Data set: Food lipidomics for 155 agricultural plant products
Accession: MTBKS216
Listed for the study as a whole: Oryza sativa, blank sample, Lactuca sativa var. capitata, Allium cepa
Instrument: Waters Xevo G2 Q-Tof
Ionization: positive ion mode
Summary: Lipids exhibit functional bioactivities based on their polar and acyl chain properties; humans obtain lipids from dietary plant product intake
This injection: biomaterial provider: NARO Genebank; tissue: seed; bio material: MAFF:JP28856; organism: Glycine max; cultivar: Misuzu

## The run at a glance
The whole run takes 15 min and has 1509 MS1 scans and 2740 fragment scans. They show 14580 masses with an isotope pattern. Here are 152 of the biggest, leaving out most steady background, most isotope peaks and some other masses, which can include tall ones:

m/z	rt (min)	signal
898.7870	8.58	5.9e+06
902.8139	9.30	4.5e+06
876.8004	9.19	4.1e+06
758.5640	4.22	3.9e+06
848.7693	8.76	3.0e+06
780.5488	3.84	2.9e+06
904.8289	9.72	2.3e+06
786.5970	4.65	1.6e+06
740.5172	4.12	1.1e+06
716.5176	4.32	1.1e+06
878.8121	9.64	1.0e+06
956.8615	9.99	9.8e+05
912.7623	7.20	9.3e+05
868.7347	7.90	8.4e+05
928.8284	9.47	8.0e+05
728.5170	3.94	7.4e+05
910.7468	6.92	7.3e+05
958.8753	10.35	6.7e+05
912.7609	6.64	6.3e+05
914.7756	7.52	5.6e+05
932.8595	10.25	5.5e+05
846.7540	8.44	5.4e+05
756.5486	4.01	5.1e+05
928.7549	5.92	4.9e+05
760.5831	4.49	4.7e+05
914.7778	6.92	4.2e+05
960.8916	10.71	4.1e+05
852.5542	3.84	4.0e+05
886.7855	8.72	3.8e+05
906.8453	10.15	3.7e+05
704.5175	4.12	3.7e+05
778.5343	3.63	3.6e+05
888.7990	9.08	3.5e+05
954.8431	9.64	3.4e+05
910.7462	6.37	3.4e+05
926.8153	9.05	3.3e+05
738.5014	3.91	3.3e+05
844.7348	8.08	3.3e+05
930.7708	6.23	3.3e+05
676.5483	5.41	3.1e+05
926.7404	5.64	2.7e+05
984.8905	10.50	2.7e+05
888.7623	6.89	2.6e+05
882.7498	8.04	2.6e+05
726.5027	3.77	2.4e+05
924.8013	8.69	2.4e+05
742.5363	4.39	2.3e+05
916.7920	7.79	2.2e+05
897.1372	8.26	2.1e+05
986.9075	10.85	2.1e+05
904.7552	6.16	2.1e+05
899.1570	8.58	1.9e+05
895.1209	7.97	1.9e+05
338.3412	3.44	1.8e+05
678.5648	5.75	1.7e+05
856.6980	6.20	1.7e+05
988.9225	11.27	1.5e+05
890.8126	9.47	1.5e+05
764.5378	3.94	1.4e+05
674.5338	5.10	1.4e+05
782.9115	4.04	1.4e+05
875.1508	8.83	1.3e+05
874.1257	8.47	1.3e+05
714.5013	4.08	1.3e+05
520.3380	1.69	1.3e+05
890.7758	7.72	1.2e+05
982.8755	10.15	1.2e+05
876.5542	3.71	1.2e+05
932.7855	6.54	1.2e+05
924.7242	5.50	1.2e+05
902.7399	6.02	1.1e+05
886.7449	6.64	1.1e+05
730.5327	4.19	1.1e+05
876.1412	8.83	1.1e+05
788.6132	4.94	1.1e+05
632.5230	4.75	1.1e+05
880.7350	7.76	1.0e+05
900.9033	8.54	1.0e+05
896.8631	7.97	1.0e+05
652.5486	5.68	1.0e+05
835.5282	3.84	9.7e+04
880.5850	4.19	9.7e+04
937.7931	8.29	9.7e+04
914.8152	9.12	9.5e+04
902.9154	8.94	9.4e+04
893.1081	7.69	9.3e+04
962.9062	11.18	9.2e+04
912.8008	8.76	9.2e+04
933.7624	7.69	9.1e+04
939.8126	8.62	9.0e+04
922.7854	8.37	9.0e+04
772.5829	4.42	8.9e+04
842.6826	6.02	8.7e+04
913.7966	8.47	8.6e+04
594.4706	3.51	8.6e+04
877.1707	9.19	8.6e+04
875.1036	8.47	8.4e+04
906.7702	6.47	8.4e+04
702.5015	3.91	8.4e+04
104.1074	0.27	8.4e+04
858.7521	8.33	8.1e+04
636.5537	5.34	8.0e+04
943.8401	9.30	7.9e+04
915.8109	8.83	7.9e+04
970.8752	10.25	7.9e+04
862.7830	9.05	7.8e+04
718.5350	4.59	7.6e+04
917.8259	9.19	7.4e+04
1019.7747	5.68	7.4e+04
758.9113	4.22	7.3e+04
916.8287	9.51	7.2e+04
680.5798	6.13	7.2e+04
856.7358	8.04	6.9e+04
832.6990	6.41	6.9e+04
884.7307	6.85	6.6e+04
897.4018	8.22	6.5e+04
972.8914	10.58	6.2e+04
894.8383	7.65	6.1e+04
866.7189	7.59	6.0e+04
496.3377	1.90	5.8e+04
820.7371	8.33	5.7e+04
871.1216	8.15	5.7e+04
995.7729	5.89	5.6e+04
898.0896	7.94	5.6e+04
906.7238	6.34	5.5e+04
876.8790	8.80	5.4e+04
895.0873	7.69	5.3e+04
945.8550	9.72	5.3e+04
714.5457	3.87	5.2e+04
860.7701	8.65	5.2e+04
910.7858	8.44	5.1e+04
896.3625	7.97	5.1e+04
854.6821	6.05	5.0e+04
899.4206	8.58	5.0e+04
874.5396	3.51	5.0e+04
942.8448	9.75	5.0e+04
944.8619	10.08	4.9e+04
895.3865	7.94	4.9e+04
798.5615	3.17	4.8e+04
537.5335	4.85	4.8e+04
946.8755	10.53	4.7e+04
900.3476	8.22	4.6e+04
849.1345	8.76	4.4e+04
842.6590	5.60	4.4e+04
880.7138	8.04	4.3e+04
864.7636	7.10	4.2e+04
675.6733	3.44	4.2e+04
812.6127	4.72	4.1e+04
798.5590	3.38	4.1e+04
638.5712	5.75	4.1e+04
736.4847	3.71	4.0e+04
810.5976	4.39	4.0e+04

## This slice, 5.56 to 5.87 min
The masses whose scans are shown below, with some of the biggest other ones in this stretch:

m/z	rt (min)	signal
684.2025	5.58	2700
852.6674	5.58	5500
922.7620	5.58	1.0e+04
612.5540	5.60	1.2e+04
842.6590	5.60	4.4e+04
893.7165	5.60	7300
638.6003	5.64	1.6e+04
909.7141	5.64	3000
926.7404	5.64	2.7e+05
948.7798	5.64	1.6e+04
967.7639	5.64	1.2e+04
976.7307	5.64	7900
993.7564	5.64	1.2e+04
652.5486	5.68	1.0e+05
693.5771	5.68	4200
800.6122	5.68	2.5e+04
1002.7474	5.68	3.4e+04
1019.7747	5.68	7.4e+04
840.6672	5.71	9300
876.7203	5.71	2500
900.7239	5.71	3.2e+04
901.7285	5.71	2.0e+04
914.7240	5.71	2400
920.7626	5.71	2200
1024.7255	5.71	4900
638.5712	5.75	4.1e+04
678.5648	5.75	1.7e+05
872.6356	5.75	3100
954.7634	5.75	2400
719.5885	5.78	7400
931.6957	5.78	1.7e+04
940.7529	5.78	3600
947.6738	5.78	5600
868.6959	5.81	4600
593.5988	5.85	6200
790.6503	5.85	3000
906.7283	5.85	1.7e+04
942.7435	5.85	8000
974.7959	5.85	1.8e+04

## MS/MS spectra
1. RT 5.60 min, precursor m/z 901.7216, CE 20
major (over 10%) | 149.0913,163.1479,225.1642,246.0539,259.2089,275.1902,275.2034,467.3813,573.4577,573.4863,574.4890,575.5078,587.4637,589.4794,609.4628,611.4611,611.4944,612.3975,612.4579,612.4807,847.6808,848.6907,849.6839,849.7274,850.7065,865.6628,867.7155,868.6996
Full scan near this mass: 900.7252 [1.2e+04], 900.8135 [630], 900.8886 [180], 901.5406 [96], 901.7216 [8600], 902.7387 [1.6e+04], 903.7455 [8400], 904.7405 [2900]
Low-mass fragments fit 149.0913 C5H13N2O3+.

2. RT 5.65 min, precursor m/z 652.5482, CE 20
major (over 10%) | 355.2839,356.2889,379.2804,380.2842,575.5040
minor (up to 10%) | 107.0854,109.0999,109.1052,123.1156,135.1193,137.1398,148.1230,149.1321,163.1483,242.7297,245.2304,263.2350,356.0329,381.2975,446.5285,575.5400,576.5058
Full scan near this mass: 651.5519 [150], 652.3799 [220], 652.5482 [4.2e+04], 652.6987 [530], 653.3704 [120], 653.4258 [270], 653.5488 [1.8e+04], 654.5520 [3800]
Best ion formula, uncertain: C39H74NO6+. A better scan would help confirm this. Much of the strong signal is not assigned to this ion.

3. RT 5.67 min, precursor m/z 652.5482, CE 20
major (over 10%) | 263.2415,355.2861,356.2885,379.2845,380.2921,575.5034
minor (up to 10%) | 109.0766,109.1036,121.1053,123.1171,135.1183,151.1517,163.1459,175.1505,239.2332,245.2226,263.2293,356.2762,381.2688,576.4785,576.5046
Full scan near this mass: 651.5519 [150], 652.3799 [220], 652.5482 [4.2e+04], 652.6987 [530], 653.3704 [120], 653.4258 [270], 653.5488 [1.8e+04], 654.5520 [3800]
Best ion formula, uncertain: C39H74NO6+.
Fragment ions:
m/z 123.1171 C9H15+
m/z 355.2861 C21H39O4+
m/z 379.2845 C23H39O4+
m/z 575.5034 C37H67O4+ loss of C2H7NO2

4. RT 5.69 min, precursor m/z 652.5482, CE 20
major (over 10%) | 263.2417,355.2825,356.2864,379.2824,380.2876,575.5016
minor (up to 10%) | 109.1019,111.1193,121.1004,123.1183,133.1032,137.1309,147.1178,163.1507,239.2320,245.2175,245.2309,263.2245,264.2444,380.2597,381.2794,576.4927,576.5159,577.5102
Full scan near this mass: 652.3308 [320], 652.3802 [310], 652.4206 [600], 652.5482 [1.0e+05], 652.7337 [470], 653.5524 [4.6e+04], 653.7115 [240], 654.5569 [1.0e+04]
Best ion formula, uncertain: C39H74NO6+.
Fragment ions:
m/z 109.1019 C8H13+
m/z 123.1183 C9H15+
m/z 355.2825 C21H39O4+
m/z 379.2824 C23H39O4+
m/z 575.5016 C37H67O4+ loss of C2H7NO2

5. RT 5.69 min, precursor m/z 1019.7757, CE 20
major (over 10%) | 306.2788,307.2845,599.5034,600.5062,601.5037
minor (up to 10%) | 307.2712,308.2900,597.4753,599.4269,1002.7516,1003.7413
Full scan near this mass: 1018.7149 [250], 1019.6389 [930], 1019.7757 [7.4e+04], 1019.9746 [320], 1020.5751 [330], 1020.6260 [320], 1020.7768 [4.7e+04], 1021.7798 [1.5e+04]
Likely formula C59H104NO9P ([M+NH4]+, ion C59H108N2O9P+). Confidence 0.95. Likely class: Glycerophospholipids.
Fragment ions:
m/z 306.2788 C20H36NO+

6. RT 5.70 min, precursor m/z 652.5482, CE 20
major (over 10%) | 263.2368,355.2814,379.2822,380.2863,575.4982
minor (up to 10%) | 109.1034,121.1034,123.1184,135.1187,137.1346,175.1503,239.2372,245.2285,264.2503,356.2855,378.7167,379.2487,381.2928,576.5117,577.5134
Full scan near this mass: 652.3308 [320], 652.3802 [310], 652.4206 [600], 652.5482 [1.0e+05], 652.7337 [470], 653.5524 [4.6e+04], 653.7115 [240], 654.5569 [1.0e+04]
Best ion formula, uncertain: C39H74NO6+.
Fragment ions:
m/z 123.1184 C9H15+
m/z 239.2372 C16H31O+
m/z 263.2368 C18H31O+
m/z 379.2822 C23H39O4+

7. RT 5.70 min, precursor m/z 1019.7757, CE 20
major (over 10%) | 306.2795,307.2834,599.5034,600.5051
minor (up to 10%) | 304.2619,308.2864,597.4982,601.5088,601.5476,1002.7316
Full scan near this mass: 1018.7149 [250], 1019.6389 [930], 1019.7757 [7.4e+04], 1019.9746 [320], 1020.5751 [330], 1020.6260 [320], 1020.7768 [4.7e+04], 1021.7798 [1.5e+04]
Likely formula C59H104NO9P ([M+NH4]+, ion C59H108N2O9P+). Confidence 0.95. Likely class: Glycerophospholipids.
Fragment ions:
m/z 306.2795 C20H36NO+

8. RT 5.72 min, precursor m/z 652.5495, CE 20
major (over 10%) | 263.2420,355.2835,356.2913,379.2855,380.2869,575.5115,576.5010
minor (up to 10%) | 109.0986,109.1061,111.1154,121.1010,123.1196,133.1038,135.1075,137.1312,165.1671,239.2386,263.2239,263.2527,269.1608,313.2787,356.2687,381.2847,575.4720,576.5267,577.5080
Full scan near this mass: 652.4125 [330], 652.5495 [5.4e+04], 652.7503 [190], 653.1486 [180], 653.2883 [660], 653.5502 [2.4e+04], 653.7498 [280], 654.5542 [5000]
Best ion formula, uncertain: C39H74NO6+.
Fragment ions:
m/z 355.2835 C21H39O4+
m/z 379.2855 C23H39O4+
m/z 575.4720 C36H63O5+
m/z 576.5010 C36H66NO4+ loss of C3H8O2

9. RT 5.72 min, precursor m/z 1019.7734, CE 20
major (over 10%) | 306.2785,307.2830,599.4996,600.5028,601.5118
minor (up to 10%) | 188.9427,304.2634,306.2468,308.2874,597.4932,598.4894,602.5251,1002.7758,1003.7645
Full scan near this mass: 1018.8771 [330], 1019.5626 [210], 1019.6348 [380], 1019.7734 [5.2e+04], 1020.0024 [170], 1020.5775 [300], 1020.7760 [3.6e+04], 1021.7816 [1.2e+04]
Likely formula C59H104NO9P ([M+NH4]+, ion C59H108N2O9P+). Confidence 0.95.
Fragment ions:
m/z 304.2634 C20H34NO+
m/z 306.2785 C20H36NO+

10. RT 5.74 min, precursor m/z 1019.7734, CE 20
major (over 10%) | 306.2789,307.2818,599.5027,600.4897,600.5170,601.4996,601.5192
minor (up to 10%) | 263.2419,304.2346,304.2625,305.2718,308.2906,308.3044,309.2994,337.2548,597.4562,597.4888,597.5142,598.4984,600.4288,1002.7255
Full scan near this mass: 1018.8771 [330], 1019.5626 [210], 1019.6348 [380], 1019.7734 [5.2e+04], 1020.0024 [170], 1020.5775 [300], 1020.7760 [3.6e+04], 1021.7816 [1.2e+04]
Likely formula C59H104NO9P ([M+NH4]+, ion C59H108N2O9P+). Confidence 0.89. Likely class: Glycerophospholipids.
Fragment ions:
m/z 304.2625 C20H34NO+
m/z 306.2789 C20H36NO+
m/z 337.2548 C24H33O+

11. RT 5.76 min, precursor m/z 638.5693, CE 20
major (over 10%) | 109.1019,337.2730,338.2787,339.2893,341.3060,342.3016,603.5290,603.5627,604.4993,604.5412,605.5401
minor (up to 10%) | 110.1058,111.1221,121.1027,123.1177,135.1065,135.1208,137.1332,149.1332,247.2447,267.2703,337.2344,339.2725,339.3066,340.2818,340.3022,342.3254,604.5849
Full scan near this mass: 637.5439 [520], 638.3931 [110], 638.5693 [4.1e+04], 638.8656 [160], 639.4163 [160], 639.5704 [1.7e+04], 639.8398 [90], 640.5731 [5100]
Best ion formula, uncertain: C39H76NO5+.
Fragment ions:
m/z 109.1019 C8H13+
m/z 121.1027 C9H13+
m/z 123.1177 C9H15+
m/z 149.1332 C11H17+
m/z 337.2730 C21H37O3+
m/z 339.2893 C21H39O3+
m/z 339.3066 C25H39+
m/z 341.3060 C21H41O3+
m/z 342.3016 C20H40NO3+

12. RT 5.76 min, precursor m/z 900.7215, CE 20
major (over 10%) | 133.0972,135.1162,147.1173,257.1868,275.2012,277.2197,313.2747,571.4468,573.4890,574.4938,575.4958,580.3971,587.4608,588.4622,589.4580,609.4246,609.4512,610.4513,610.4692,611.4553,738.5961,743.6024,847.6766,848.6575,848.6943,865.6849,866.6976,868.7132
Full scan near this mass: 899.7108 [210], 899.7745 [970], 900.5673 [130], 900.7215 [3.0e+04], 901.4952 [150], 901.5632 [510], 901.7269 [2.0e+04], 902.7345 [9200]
Losses from the precursor: H2O + NH3 to 865.6849. Low-mass fragments fit 147.1173 C11H15+.

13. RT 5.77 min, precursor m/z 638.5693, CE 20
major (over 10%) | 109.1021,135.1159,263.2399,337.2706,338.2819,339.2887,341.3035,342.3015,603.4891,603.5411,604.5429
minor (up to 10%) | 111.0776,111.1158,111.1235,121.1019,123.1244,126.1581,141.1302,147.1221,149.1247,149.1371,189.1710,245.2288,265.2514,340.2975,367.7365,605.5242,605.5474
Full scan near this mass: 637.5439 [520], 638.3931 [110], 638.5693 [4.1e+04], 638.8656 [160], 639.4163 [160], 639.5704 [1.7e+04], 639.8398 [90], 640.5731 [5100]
The ion is C39H76NO5+.

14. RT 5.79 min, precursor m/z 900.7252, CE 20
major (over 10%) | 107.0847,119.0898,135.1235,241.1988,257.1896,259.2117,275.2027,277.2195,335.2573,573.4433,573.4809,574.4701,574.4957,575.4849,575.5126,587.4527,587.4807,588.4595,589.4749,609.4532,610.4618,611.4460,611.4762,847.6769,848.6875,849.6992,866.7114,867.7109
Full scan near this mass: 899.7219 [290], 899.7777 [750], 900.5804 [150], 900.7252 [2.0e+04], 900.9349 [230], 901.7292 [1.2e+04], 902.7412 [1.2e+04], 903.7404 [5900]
Unassigned.

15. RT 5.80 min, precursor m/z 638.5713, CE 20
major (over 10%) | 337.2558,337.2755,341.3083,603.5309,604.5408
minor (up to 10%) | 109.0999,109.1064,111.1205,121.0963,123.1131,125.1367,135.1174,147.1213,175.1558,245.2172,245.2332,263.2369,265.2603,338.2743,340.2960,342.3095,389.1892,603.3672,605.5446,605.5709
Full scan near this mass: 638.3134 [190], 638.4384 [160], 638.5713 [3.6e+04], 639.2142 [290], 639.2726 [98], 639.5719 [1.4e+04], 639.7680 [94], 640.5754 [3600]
The ion is C39H76NO5+. A better scan would help confirm this. Confidence 0.97.
Fragment ions:
m/z 337.2558 C24H33O+
m/z 337.2755 C21H37O3+

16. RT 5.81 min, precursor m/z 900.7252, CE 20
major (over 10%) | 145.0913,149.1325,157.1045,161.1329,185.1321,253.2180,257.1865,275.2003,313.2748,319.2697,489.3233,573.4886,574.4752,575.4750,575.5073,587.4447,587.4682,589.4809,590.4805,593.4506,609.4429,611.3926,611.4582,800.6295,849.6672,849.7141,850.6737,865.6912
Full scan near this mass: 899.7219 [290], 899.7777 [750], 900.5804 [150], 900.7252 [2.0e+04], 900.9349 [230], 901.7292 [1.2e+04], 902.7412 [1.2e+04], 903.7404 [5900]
Tentatively the lipid HexCer 49:5;O3 (C55H99NO9, [M+H-H2O]+). Confidence 0.56.
Fragment ions:
m/z 149.1325 C11H17+
m/z 161.1329 C12H17+
m/z 185.1321 C14H17+
m/z 253.2180 C16H29O2+
m/z 275.2003 C18H27O2+
m/z 313.2748 C19H37O3+
m/z 489.3233 C29H45O6+
m/z 573.4886 C37H65O4+
m/z 587.4682 C37H63O5+
m/z 589.4809 C37H65O5+
m/z 590.4805 C36H64NO5+
m/z 865.6912 C55H93O7+ loss of H2O + NH3

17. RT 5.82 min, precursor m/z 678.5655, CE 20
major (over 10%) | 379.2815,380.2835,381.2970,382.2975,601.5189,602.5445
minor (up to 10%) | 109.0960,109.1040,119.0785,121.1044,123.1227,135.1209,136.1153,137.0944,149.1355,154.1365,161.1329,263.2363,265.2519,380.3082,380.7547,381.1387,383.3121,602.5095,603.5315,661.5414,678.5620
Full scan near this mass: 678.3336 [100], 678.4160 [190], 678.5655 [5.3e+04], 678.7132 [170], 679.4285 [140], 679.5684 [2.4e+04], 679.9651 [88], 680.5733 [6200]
Best ion formula, uncertain: C41H76NO6+. A better scan would help confirm this.

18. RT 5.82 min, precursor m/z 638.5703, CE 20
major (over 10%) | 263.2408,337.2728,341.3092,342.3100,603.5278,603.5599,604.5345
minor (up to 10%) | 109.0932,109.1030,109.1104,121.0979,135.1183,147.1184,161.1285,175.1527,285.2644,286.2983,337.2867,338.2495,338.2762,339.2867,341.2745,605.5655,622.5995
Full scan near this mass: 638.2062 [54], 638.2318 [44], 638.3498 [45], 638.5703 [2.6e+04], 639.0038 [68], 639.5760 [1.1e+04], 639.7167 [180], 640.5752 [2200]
The ion is C39H76NO5+. Confidence 1.00.
Fragment ions:
m/z 337.2728 C21H37O3+
m/z 604.5345 C38H70NO4+

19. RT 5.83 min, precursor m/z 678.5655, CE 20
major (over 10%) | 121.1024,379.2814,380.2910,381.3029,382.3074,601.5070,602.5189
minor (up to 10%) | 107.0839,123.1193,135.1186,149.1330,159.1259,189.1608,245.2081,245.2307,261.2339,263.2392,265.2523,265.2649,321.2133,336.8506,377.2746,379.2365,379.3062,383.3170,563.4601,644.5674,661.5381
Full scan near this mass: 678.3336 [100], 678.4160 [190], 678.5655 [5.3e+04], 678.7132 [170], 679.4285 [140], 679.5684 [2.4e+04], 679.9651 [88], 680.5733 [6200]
Best ion formula, uncertain: C41H76NO6+. Confidence 0.85.
Fragment ions:
m/z 121.1024 C9H13+
m/z 149.1330 C11H17+
m/z 263.2392 C18H31O+
m/z 265.2523 C18H33O+
m/z 379.3062 C20H43O6+
m/z 381.3029 C23H41O4+
m/z 383.3170 C23H43O4+
m/z 602.5189 C38H68NO4+ loss of C3H8O2
m/z 661.5381 C41H73O6+ loss of NH3

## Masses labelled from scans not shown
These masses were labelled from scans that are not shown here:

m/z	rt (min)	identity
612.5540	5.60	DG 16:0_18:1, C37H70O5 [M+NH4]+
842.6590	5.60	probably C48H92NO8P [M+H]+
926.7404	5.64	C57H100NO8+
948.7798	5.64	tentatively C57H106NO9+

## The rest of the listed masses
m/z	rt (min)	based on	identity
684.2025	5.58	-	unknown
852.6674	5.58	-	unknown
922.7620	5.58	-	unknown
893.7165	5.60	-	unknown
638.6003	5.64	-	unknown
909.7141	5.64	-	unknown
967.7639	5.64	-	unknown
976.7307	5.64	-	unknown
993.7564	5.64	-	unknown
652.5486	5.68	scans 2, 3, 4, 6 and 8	tentatively C39H74NO6+ (the spectrum may be mixed)
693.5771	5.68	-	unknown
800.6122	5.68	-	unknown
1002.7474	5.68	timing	probably [M+H]+ of the molecule that gives 1019.7747 (C59H104NO9P)
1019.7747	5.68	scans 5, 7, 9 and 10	probably C59H104NO9P [M+NH4]+
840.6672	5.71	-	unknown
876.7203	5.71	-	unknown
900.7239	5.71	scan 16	tentatively HexCer 49:5;O3, C55H99NO9 [M+H-H2O]+
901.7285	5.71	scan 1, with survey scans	probably an isotope peak of 900.7239
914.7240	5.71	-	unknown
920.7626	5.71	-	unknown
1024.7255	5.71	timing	probably [M+Na]+ of the molecule that gives 1019.7747 (C59H104NO9P)
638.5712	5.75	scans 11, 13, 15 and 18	tentatively C39H76NO5+
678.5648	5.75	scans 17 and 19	tentatively C41H76NO6+
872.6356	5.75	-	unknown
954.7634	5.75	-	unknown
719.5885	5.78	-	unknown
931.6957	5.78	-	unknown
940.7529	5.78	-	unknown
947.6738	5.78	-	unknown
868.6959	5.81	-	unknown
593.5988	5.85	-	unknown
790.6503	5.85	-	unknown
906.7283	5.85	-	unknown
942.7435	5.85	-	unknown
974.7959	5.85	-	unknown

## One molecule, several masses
- At 5.68 min, 3 masses probably come from one molecule, C59H104NO9P: 1019.7747 [M+NH4]+, 1002.7474 [M+H]+ and 1024.7255 [M+Na]+.